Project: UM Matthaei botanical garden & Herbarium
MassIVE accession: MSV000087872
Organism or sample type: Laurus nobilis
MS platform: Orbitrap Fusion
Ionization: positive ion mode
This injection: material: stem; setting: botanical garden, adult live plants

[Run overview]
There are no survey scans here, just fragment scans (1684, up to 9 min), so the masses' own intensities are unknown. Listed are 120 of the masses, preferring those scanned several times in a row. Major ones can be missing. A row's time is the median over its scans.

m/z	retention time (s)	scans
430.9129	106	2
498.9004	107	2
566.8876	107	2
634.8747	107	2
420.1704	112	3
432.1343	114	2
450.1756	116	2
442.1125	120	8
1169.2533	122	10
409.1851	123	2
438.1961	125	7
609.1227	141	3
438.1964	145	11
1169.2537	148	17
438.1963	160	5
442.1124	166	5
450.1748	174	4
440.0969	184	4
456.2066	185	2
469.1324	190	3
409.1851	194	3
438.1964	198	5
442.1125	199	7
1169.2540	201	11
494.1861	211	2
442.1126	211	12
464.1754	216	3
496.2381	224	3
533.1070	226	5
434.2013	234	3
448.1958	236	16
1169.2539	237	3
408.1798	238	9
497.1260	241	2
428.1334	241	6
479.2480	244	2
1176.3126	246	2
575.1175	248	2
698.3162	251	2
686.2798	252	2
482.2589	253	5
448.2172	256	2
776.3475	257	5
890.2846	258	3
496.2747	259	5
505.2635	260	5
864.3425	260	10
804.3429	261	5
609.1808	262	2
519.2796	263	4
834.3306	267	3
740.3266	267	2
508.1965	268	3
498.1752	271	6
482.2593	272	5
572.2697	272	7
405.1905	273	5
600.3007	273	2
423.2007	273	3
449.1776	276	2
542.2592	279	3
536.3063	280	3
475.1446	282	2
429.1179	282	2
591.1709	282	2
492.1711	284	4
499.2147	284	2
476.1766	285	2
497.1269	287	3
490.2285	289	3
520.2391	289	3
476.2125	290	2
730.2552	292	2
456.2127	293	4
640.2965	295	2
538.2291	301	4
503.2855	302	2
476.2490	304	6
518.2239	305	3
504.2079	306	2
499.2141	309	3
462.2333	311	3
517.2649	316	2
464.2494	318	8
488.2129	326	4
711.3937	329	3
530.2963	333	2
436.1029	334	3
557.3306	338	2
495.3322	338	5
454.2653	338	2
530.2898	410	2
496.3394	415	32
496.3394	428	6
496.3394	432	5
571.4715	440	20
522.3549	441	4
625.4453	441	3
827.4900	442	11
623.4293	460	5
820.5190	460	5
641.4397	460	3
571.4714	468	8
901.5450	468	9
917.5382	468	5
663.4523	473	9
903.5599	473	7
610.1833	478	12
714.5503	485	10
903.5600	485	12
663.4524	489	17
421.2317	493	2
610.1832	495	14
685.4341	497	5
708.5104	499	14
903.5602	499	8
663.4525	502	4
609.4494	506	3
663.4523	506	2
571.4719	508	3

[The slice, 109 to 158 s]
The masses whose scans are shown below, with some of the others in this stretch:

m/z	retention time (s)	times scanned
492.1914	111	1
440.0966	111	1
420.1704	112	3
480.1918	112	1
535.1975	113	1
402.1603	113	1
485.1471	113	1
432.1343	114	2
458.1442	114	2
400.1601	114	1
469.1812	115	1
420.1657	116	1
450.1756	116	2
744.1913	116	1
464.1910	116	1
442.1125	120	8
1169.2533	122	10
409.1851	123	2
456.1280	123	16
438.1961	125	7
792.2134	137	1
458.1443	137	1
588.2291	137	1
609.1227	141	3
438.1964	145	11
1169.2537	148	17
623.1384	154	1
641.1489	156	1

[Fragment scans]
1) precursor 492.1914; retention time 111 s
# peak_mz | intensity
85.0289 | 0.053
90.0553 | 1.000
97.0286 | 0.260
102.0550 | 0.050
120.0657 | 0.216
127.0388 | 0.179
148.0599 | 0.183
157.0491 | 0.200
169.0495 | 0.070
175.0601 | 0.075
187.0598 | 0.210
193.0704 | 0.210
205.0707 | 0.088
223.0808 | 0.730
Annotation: Best ion formula, uncertain: C17H34NO15+. (p = 0.89). Class: Organooxygen compounds. A better scan would help confirm this.
Fragment ions: 223.0808 C8H15O7+ | 205.0707 C8H13O6+ | 193.0704 C7H13O6+ | 187.0598 C8H11O5+ | 175.0601 C7H11O5+ | 169.0495 C8H9O4+ | 157.0491 C7H9O4+ | 127.0388 C6H7O3+ | 97.0286 C5H5O2+ | 85.0289 C4H5O2+

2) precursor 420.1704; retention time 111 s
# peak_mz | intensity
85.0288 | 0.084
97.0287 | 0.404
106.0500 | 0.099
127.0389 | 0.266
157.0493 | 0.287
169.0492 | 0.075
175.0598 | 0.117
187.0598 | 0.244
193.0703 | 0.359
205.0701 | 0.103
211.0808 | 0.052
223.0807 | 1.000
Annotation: Ion C14H30NO13+, likely [M+NH4]+ of C14H26O13; structure open. (p = 0.98).
Fragment ions: 223.0807 C8H15O7+ | 211.0808 C7H15O7+ | 205.0701 C8H13O6+ | 193.0703 C7H13O6+ | 187.0598 C8H11O5+ | 175.0598 C7H11O5+ | 169.0492 C8H9O4+ | 157.0493 C7H9O4+ | 127.0389 C6H7O3+ | 97.0287 C5H5O2+ | 85.0288 C4H5O2+

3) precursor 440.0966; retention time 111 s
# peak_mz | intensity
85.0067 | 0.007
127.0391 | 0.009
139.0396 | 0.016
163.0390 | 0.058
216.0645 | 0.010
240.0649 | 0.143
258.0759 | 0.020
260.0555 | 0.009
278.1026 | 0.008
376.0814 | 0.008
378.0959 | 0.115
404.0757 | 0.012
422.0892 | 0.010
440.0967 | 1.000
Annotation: Best ion formula, uncertain: C22H18NO9+. (p = 0.82).
Fragment ions: 440.0967 precursor | 422.0892 C22H16NO8+ loss of H2O | 404.0757 C22H14NO7+ loss of 2 H2O | 378.0959 C21H16NO6+ loss of CH2O3 | 376.0814 C21H14NO6+ loss of CH2O2 + H2O | 260.0555 C13H10NO5+ | 258.0759 C14H12NO4+ | 240.0649 C14H10NO3+ | 216.0645 C12H10NO3+ | 163.0390 C9H7O3+ | 139.0396 C7H7O3+ | 127.0391 C6H7O3+

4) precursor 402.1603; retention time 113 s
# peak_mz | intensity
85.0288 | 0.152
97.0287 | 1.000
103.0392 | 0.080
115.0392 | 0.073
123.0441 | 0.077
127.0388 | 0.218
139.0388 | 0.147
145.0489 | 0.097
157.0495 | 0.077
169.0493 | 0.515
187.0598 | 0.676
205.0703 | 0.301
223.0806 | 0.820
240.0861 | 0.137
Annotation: Ion C14H28NO12+, likely [M+NH4]+ of C14H24O12; structure open. (p = 0.81).
Fragment ions: 240.0861 C11H14NO5+ | 223.0806 C8H15O7+ | 205.0703 C8H13O6+ | 187.0598 C8H11O5+ | 169.0493 C8H9O4+ | 157.0495 C7H9O4+ | 145.0489 C6H9O4+ | 139.0388 C7H7O3+ | 127.0388 C6H7O3+ | 123.0441 C7H7O2+ | 115.0392 C5H7O3+ | 103.0392 C4H7O3+ | 97.0287 C5H5O2+ | 85.0288 C4H5O2+
Chance of each structure for C14H24O12 [M+NH4]+: 0.15 CC(=O)OC1C(O)C(CO)OC1(CO)OC1OC(CO)C(O)C(O)C1O | 0.14 CC(=O)OC(C=O)C(O)C(OC1OC(CO)C(O)C(O)C1O)C(O)CO | 0.06 OCC1OC(OC2(COC3CO3)OC(CO)C(O)C2O)C(O)C(O)C1O | 0.06 CC(=O)C(=O)C(O)C(O)C(OC1OC(CO)C(O)C(O)C1O)C(O)CO | 0.59 none of these

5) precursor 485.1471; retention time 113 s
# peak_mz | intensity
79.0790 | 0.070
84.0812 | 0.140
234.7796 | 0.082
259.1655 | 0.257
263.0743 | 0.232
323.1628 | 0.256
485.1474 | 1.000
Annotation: Best ion formula, uncertain: C21H26NO12+. The selected precursor is its M+1 isotope peak.

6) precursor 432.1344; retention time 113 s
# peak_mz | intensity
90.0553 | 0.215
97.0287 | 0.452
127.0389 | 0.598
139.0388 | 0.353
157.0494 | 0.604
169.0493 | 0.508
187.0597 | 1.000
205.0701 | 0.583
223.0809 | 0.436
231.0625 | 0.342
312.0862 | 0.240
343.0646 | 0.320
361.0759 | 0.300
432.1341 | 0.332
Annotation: Ion formula C14H26NO14+; adduct and structure open. (p = 0.99).
Fragment ions: 432.1341 precursor | 361.0759 C14H17O11+ | 343.0646 C14H15O10+ | 223.0809 C8H15O7+ | 205.0701 C8H13O6+ | 187.0597 C8H11O5+ | 169.0493 C8H9O4+ | 157.0494 C7H9O4+ | 139.0388 C7H7O3+ | 127.0389 C6H7O3+ | 97.0287 C5H5O2+

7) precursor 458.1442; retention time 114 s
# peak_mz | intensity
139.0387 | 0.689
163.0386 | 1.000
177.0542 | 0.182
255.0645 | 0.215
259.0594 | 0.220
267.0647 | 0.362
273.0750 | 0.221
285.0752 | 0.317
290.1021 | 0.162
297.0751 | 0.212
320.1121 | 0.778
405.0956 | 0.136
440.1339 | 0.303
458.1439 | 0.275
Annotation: Ion C23H24NO9+, likely [M+H]+ of C23H23NO9; structure open. (p = 0.95).
Fragment ions: 458.1439 precursor | 440.1339 C23H22NO8+ loss of H2O | 405.0956 C23H17O7+ loss of 2 H2O + NH3 | 320.1121 C16H18NO6+ | 297.0751 C17H13O5+ | 290.1021 C15H16NO5+ | 285.0752 C16H13O5+ | 273.0750 C15H13O5+ | 267.0647 C16H11O4+ | 259.0594 C14H11O5+ | 255.0645 C15H11O4+ | 177.0542 C10H9O3+ | 163.0386 C9H7O3+ | 139.0387 C7H7O3+

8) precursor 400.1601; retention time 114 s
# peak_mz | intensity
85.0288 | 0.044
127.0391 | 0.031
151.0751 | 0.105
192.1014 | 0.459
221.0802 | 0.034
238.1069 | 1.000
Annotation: Ion C18H26NO9+, likely [M+H]+ of C18H25NO9; structure open. (p = 0.96).
Fragment ions: 238.1069 C12H16NO4+ | 192.1014 C11H14NO2+ | 151.0751 C9H11O2+ | 85.0288 C4H5O2+

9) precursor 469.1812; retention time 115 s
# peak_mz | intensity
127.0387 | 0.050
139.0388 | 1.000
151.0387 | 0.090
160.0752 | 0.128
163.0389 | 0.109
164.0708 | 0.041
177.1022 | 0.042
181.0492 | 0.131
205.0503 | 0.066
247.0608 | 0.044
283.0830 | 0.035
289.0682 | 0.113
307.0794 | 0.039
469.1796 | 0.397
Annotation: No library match. Formula candidates: C21H29N2O10+ 0.23.

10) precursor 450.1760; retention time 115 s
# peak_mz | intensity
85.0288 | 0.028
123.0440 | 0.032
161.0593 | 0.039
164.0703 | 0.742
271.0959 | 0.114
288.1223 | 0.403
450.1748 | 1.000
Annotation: Ion C22H28NO9+, likely [M+H]+ of C22H27NO9; structure open. (p = 1.00). Class: Isoquinolines and derivatives.
Fragment ions: 450.1748 precursor | 288.1223 C16H18NO4+ | 271.0959 C16H15O4+ | 164.0703 C9H10NO2+ | 161.0593 C10H9O2+ | 123.0440 C7H7O2+
Chance of each structure for C22H27NO9 [M+H]+: 0.13 OCC1OC(Oc2cc(CC3NCCc4cc(O)c(O)cc43)ccc2O)C(O)C(O)C1O (in silico) | 0.04 OCC1OC(Oc2ccc(CC3NCCc4cc(O)c(O)cc43)cc2O)C(O)C(O)C1O (in silico) | 0.83 none of these

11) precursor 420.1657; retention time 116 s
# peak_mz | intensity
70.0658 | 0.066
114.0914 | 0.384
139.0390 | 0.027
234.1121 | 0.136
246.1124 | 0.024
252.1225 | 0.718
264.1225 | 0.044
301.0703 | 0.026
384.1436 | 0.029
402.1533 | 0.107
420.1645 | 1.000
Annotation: Ion C21H26NO8+, likely [M+H]+ of C21H25NO8; structure open. (p = 0.96).
Fragment ions: 420.1645 precursor | 402.1533 C21H24NO7+ loss of H2O | 384.1436 C21H22NO6+ loss of 2 H2O | 264.1225 C14H18NO4+ | 252.1225 C13H18NO4+ | 234.1121 C13H16NO3+ | 114.0914 C6H12NO+ | 70.0658 C4H8N+

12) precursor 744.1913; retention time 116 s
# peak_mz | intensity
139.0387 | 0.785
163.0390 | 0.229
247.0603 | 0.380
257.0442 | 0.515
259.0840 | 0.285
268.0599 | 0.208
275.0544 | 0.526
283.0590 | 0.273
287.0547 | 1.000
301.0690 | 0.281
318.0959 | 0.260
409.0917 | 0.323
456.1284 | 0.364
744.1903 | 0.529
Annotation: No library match. Formula candidates: C38H34NO15+ 0.14.

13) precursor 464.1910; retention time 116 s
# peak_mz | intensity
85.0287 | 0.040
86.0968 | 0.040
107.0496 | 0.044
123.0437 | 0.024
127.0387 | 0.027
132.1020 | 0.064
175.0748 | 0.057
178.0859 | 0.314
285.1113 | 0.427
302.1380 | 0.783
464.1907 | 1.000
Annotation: Ion C23H30NO9+, likely [M+H]+ of C23H29NO9; structure open. (p = 0.98). Class: Isoquinolines and derivatives.
Fragment ions: 464.1907 precursor | 302.1380 C17H20NO4+ | 285.1113 C17H17O4+ | 178.0859 C10H12NO2+ | 175.0748 C11H11O2+ | 132.1020 C6H14NO2+ | 107.0496 C7H7O+ | 86.0968 C5H12N+ | 85.0287 C4H5O2+

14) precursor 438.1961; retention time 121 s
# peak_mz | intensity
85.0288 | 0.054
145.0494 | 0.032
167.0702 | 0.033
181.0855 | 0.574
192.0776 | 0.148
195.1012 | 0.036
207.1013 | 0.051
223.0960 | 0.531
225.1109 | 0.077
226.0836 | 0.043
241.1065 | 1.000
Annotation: Ion C18H32NO11+, likely [M+NH4]+ of C18H28O11; structure open. (p = 0.98).
Fragment ions: 241.1065 C12H17O5+ | 225.1109 C12H17O4+ | 223.0960 C12H15O4+ | 207.1013 C12H15O3+ | 192.0776 C11H12O3+• | 181.0855 C10H13O3+ | 85.0288 C4H5O2+
Chance of each structure for C18H28O11 [M+NH4]+: 0.11 COc1cc(C(O)C(CO)OC2OC(CO)C(O)C(O)C2O)cc(OC)c1OC | 0.04 COc1cc(C(O)C(O)COC2OC(CO)C(O)C(O)C2O)cc(OC)c1OC (in silico) | 0.85 none of these

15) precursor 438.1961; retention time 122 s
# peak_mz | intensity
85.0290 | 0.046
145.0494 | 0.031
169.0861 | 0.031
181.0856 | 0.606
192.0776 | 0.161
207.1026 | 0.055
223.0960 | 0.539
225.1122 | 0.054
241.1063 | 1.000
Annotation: Ion C18H32NO11+, likely [M+NH4]+ of C18H28O11; structure open. (p = 0.98).
Fragment ions: 241.1063 C12H17O5+ | 225.1122 C12H17O4+ | 223.0960 C12H15O4+ | 207.1026 C12H15O3+ | 192.0776 C11H12O3+• | 181.0856 C10H13O3+ | 85.0290 C4H5O2+
Chance of each structure for C18H28O11 [M+NH4]+: 0.11 COc1cc(C(O)C(CO)OC2OC(CO)C(O)C(O)C2O)cc(OC)c1OC | 0.04 COc1cc(C(O)C(O)COC2OC(CO)C(O)C(O)C2O)cc(OC)c1OC (in silico) | 0.85 none of these

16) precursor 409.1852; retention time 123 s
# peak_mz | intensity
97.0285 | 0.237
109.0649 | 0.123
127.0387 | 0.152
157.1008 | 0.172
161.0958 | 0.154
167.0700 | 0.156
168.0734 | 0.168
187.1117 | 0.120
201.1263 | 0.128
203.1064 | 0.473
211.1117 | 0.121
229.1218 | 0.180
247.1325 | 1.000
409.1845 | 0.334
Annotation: Ion formula C21H29O8+; adduct and structure open. (p = 0.98).
Fragment ions: 409.1845 precursor | 247.1325 C15H19O3+ | 229.1218 C15H17O2+ | 211.1117 C15H15O+ | 203.1064 C13H15O2+ | 201.1263 C14H17O+ | 187.1117 C13H15O+ | 167.0700 C9H11O3+ | 161.0958 C11H13O+ | 157.1008 C12H13+ | 127.0387 C6H7O3+ | 109.0649 C7H9O+ | 97.0285 C5H5O2+

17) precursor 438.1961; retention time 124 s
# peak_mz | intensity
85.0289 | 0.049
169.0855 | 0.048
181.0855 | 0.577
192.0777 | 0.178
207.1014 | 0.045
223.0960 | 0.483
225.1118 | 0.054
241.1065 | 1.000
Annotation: Ion C18H32NO11+, likely [M+NH4]+ of C18H28O11; structure open. (p = 0.98).
Fragment ions: 241.1065 C12H17O5+ | 225.1118 C12H17O4+ | 223.0960 C12H15O4+ | 207.1014 C12H15O3+ | 192.0777 C11H12O3+• | 181.0855 C10H13O3+ | 169.0855 C9H13O3+ | 85.0289 C4H5O2+
Chance of each structure for C18H28O11 [M+NH4]+: 0.11 COc1cc(C(O)C(CO)OC2OC(CO)C(O)C(O)C2O)cc(OC)c1OC | 0.04 COc1cc(C(O)C(O)COC2OC(CO)C(O)C(O)C2O)cc(OC)c1OC (in silico) | 0.85 none of these

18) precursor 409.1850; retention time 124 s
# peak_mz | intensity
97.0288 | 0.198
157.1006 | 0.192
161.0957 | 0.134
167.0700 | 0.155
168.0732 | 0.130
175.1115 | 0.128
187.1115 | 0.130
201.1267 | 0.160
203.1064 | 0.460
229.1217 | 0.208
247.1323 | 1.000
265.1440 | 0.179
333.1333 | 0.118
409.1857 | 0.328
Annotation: Ion formula C21H29O8+; adduct and structure open. (p = 0.98).
Fragment ions: 409.1857 precursor | 333.1333 C18H21O6+ loss of C3H8O2 | 265.1440 C15H21O4+ | 247.1323 C15H19O3+ | 229.1217 C15H17O2+ | 203.1064 C13H15O2+ | 201.1267 C14H17O+ | 187.1115 C13H15O+ | 175.1115 C12H15O+ | 167.0700 C9H11O3+ | 161.0957 C11H13O+ | 157.1006 C12H13+ | 97.0288 C5H5O2+

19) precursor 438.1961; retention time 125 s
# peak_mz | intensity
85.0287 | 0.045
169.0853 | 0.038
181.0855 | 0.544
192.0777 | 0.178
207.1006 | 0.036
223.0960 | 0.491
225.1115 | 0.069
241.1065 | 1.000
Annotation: Ion C18H32NO11+, likely [M+NH4]+ of C18H28O11; structure open. (p = 0.98).
Fragment ions: 241.1065 C12H17O5+ | 225.1115 C12H17O4+ | 223.0960 C12H15O4+ | 192.0777 C11H12O3+• | 181.0855 C10H13O3+ | 85.0287 C4H5O2+
Chance of each structure for C18H28O11 [M+NH4]+: 0.11 COc1cc(C(O)C(CO)OC2OC(CO)C(O)C(O)C2O)cc(OC)c1OC | 0.04 COc1cc(C(O)C(O)COC2OC(CO)C(O)C(O)C2O)cc(OC)c1OC (in silico) | 0.85 none of these

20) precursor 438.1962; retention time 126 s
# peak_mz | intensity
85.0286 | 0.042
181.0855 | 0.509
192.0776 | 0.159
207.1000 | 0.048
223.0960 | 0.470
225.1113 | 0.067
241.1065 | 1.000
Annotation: Ion C18H32NO11+, likely [M+NH4]+ of C18H28O11; structure open. (p = 0.98).
Fragment ions: 241.1065 C12H17O5+ | 225.1113 C12H17O4+ | 223.0960 C12H15O4+ | 192.0776 C11H12O3+• | 181.0855 C10H13O3+ | 85.0286 C4H5O2+
Chance of each structure for C18H28O11 [M+NH4]+: 0.11 COc1cc(C(O)C(CO)OC2OC(CO)C(O)C(O)C2O)cc(OC)c1OC | 0.04 COc1cc(C(O)C(O)COC2OC(CO)C(O)C(O)C2O)cc(OC)c1OC (in silico) | 0.85 none of these

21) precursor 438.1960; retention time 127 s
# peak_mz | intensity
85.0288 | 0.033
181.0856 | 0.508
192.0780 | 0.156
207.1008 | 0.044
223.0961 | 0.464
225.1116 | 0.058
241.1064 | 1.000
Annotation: Ion C18H32NO11+, likely [M+NH4]+ of C18H28O11; structure open. (p = 0.98).
Fragment ions: 241.1064 C12H17O5+ | 225.1116 C12H17O4+ | 223.0961 C12H15O4+ | 207.1008 C12H15O3+ | 192.0780 C11H12O3+• | 181.0856 C10H13O3+
Chance of each structure for C18H28O11 [M+NH4]+: 0.11 COc1cc(C(O)C(CO)OC2OC(CO)C(O)C(O)C2O)cc(OC)c1OC | 0.04 COc1cc(C(O)C(O)COC2OC(CO)C(O)C(O)C2O)cc(OC)c1OC (in silico) | 0.85 none of these

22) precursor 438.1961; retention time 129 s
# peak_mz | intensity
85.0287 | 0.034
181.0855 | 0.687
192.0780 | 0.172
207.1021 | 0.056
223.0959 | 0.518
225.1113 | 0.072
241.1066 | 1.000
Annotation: Ion C18H32NO11+, likely [M+NH4]+ of C18H28O11; structure open. (p = 0.98).
Fragment ions: 241.1066 C12H17O5+ | 225.1113 C12H17O4+ | 223.0959 C12H15O4+ | 207.1021 C12H15O3+ | 192.0780 C11H12O3+• | 181.0855 C10H13O3+
Chance of each structure for C18H28O11 [M+NH4]+: 0.11 COc1cc(C(O)C(CO)OC2OC(CO)C(O)C(O)C2O)cc(OC)c1OC | 0.04 COc1cc(C(O)C(O)COC2OC(CO)C(O)C(O)C2O)cc(OC)c1OC (in silico) | 0.85 none of these

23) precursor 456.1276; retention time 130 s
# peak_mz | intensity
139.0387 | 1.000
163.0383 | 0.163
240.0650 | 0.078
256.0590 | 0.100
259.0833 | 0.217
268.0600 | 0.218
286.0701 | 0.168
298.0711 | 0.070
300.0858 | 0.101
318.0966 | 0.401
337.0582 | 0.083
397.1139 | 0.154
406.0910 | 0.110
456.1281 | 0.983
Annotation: Best ion formula, uncertain: C23H22NO9+. (p = 0.66).
Fragment ions: 456.1281 precursor | 406.0910 C22H16NO7+ | 397.1139 C21H19NO7+• | 318.0966 C16H16NO6+ | 300.0858 C16H14NO5+ | 298.0711 C16H12NO5+ | 286.0701 C15H12NO5+ | 268.0600 C15H10NO4+ | 259.0833 C14H13NO4+• | 256.0590 C14H10NO4+ | 240.0650 C14H10NO3+ | 163.0383 C9H7O3+ | 139.0387 C7H7O3+

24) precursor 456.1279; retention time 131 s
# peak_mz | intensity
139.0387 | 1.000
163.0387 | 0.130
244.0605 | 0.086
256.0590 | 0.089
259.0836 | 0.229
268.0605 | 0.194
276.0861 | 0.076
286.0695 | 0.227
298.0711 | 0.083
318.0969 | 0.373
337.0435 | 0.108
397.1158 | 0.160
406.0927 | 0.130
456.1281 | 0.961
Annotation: Best ion formula, uncertain: C23H22NO9+. (p = 0.66).
Fragment ions: 456.1281 precursor | 406.0927 C22H16NO7+ | 397.1158 C21H19NO7+• | 337.0435 C14H11NO9+• | 318.0969 C16H16NO6+ | 298.0711 C16H12NO5+ | 286.0695 C15H12NO5+ | 276.0861 C14H14NO5+ | 268.0605 C15H10NO4+ | 259.0836 C14H13NO4+• | 256.0590 C14H10NO4+ | 244.0605 C13H10NO4+ | 163.0387 C9H7O3+ | 139.0387 C7H7O3+

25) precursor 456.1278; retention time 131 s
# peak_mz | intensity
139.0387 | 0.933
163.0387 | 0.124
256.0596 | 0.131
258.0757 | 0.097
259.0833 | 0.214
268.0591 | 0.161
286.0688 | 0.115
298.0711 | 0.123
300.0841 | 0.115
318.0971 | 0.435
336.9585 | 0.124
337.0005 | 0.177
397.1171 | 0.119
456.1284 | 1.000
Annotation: Best ion formula, uncertain: C23H22NO9+. (p = 0.66).
Fragment ions: 456.1284 precursor | 397.1171 C21H19NO7+• | 318.0971 C16H16NO6+ | 300.0841 C13H16O8+• | 298.0711 C16H12NO5+ | 286.0688 C12H14O8+• | 268.0591 C15H10NO4+ | 259.0833 C14H13NO4+• | 258.0757 C14H12NO4+ | 256.0596 C14H10NO4+ | 163.0387 C9H7O3+ | 139.0387 C7H7O3+

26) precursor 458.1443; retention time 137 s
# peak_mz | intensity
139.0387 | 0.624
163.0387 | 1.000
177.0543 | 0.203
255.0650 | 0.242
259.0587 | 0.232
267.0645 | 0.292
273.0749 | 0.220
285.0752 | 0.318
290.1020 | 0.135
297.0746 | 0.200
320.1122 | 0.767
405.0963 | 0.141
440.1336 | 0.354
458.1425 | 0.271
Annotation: Ion C23H24NO9+, likely [M+H]+ of C23H23NO9; structure open. (p = 0.95).
Fragment ions: 458.1425 precursor | 440.1336 C23H22NO8+ loss of H2O | 405.0963 C23H17O7+ loss of 2 H2O + NH3 | 320.1122 C16H18NO6+ | 297.0746 C17H13O5+ | 290.1020 C15H16NO5+ | 285.0752 C16H13O5+ | 273.0749 C15H13O5+ | 267.0645 C16H11O4+ | 259.0587 C14H11O5+ | 255.0650 C15H11O4+ | 177.0543 C10H9O3+ | 163.0387 C9H7O3+ | 139.0387 C7H7O3+

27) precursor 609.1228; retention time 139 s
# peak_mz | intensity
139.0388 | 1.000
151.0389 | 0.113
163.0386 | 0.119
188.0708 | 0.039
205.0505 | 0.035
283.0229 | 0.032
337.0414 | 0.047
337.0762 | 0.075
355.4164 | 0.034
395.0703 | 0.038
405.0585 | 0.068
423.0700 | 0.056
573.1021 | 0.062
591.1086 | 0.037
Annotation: Ion C30H25O14+, likely [M+H]+ of C30H24O14; structure open. (p = 0.93).
Fragment ions: 573.1021 C30H21O12+ loss of 2 H2O | 423.0700 C22H15O9+ | 405.0585 C22H13O8+ | 337.0414 C11H13O12+ | 163.0386 C9H7O3+ | 151.0389 C8H7O3+ | 139.0388 C7H7O3+
Chance of each structure for C30H24O14 [M+H]+: 0.07 Oc1cc(O)c2c(c1)OC1(c3cc(O)c(O)c(O)c3)Oc3cc4c(c(O)c3C2C1O)CC(O)C(c1cc(O)c(O)c(O)c1)O4 | 0.07 O=C1C(O)=C2c3c(C4Oc5cc(O)cc(O)c5CC4O)cc(O)c(O)c3OC23CC1(O)OC1Cc2c(O)cc(O)cc2OC13 | 0.03 Oc1cc(O)c2c(c1)OC1(c3cc(O)c(O)c(O)c3)Oc3cc(O)c4c(c3C2C1O)OC(c1cc(O)c(O)c(O)c1)C(O)C4 | 0.83 none of these

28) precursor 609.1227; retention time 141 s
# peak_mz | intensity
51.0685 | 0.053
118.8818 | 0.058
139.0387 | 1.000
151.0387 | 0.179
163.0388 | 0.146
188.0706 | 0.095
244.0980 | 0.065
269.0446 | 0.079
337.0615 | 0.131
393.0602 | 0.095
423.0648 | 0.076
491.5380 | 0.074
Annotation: Best ion formula, uncertain: C30H25O14+. (p = 0.80).
Fragment ions: 393.0602 C21H13O8+ | 269.0446 C15H9O5+ | 163.0388 C9H7O3+ | 151.0387 C8H7O3+ | 139.0387 C7H7O3+

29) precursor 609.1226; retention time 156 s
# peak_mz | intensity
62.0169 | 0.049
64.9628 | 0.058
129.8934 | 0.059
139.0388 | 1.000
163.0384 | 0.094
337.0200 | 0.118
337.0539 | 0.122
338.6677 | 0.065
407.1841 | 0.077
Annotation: Best ion formula, uncertain: C30H25O14+. (p = 0.66).
Fragment ions: 337.0539 C15H13O9+ | 337.0200 C14H9O10+ | 163.0384 C9H7O3+ | 139.0388 C7H7O3+
Chance of each structure for C30H24O14 [M+H]+: 0.12 Oc1cc(O)c2c(c1)OC1(c3cc(O)c(O)c(O)c3)Oc3cc(O)c4c(c3C2C1O)OC(c1cc(O)c(O)c(O)c1)C(O)C4 | 0.88 none of these

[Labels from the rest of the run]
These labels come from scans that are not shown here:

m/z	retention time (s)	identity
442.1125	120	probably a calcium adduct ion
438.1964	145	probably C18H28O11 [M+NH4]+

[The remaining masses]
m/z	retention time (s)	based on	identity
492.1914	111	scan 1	tentatively C17H34NO15+
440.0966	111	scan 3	tentatively C22H18NO9+
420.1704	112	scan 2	probably C14H26O13 [M+NH4]+
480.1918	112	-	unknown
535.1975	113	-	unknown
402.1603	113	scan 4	probably C14H24O12 [M+NH4]+
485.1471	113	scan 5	perhaps an isotope peak of C21H26NO12+
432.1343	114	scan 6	C14H26NO14+
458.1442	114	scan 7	probably C23H23NO9 [M+H]+
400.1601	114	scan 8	probably C18H25NO9 [M+H]+
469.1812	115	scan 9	unknown
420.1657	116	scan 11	probably C21H25NO8 [M+H]+
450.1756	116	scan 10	probably C22H27NO9 [M+H]+
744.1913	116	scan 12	unknown
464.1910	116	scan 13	probably C23H29NO9 [M+H]+
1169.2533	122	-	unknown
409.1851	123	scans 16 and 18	C21H29O8+
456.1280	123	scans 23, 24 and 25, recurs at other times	tentatively C23H22NO9+ (perhaps background, or a peak's tail)
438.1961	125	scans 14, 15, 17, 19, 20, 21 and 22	probably C18H28O11 [M+NH4]+
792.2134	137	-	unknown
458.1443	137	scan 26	probably C23H23NO9 [M+H]+
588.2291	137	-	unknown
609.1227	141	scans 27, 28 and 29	probably C30H24O14 [M+H]+
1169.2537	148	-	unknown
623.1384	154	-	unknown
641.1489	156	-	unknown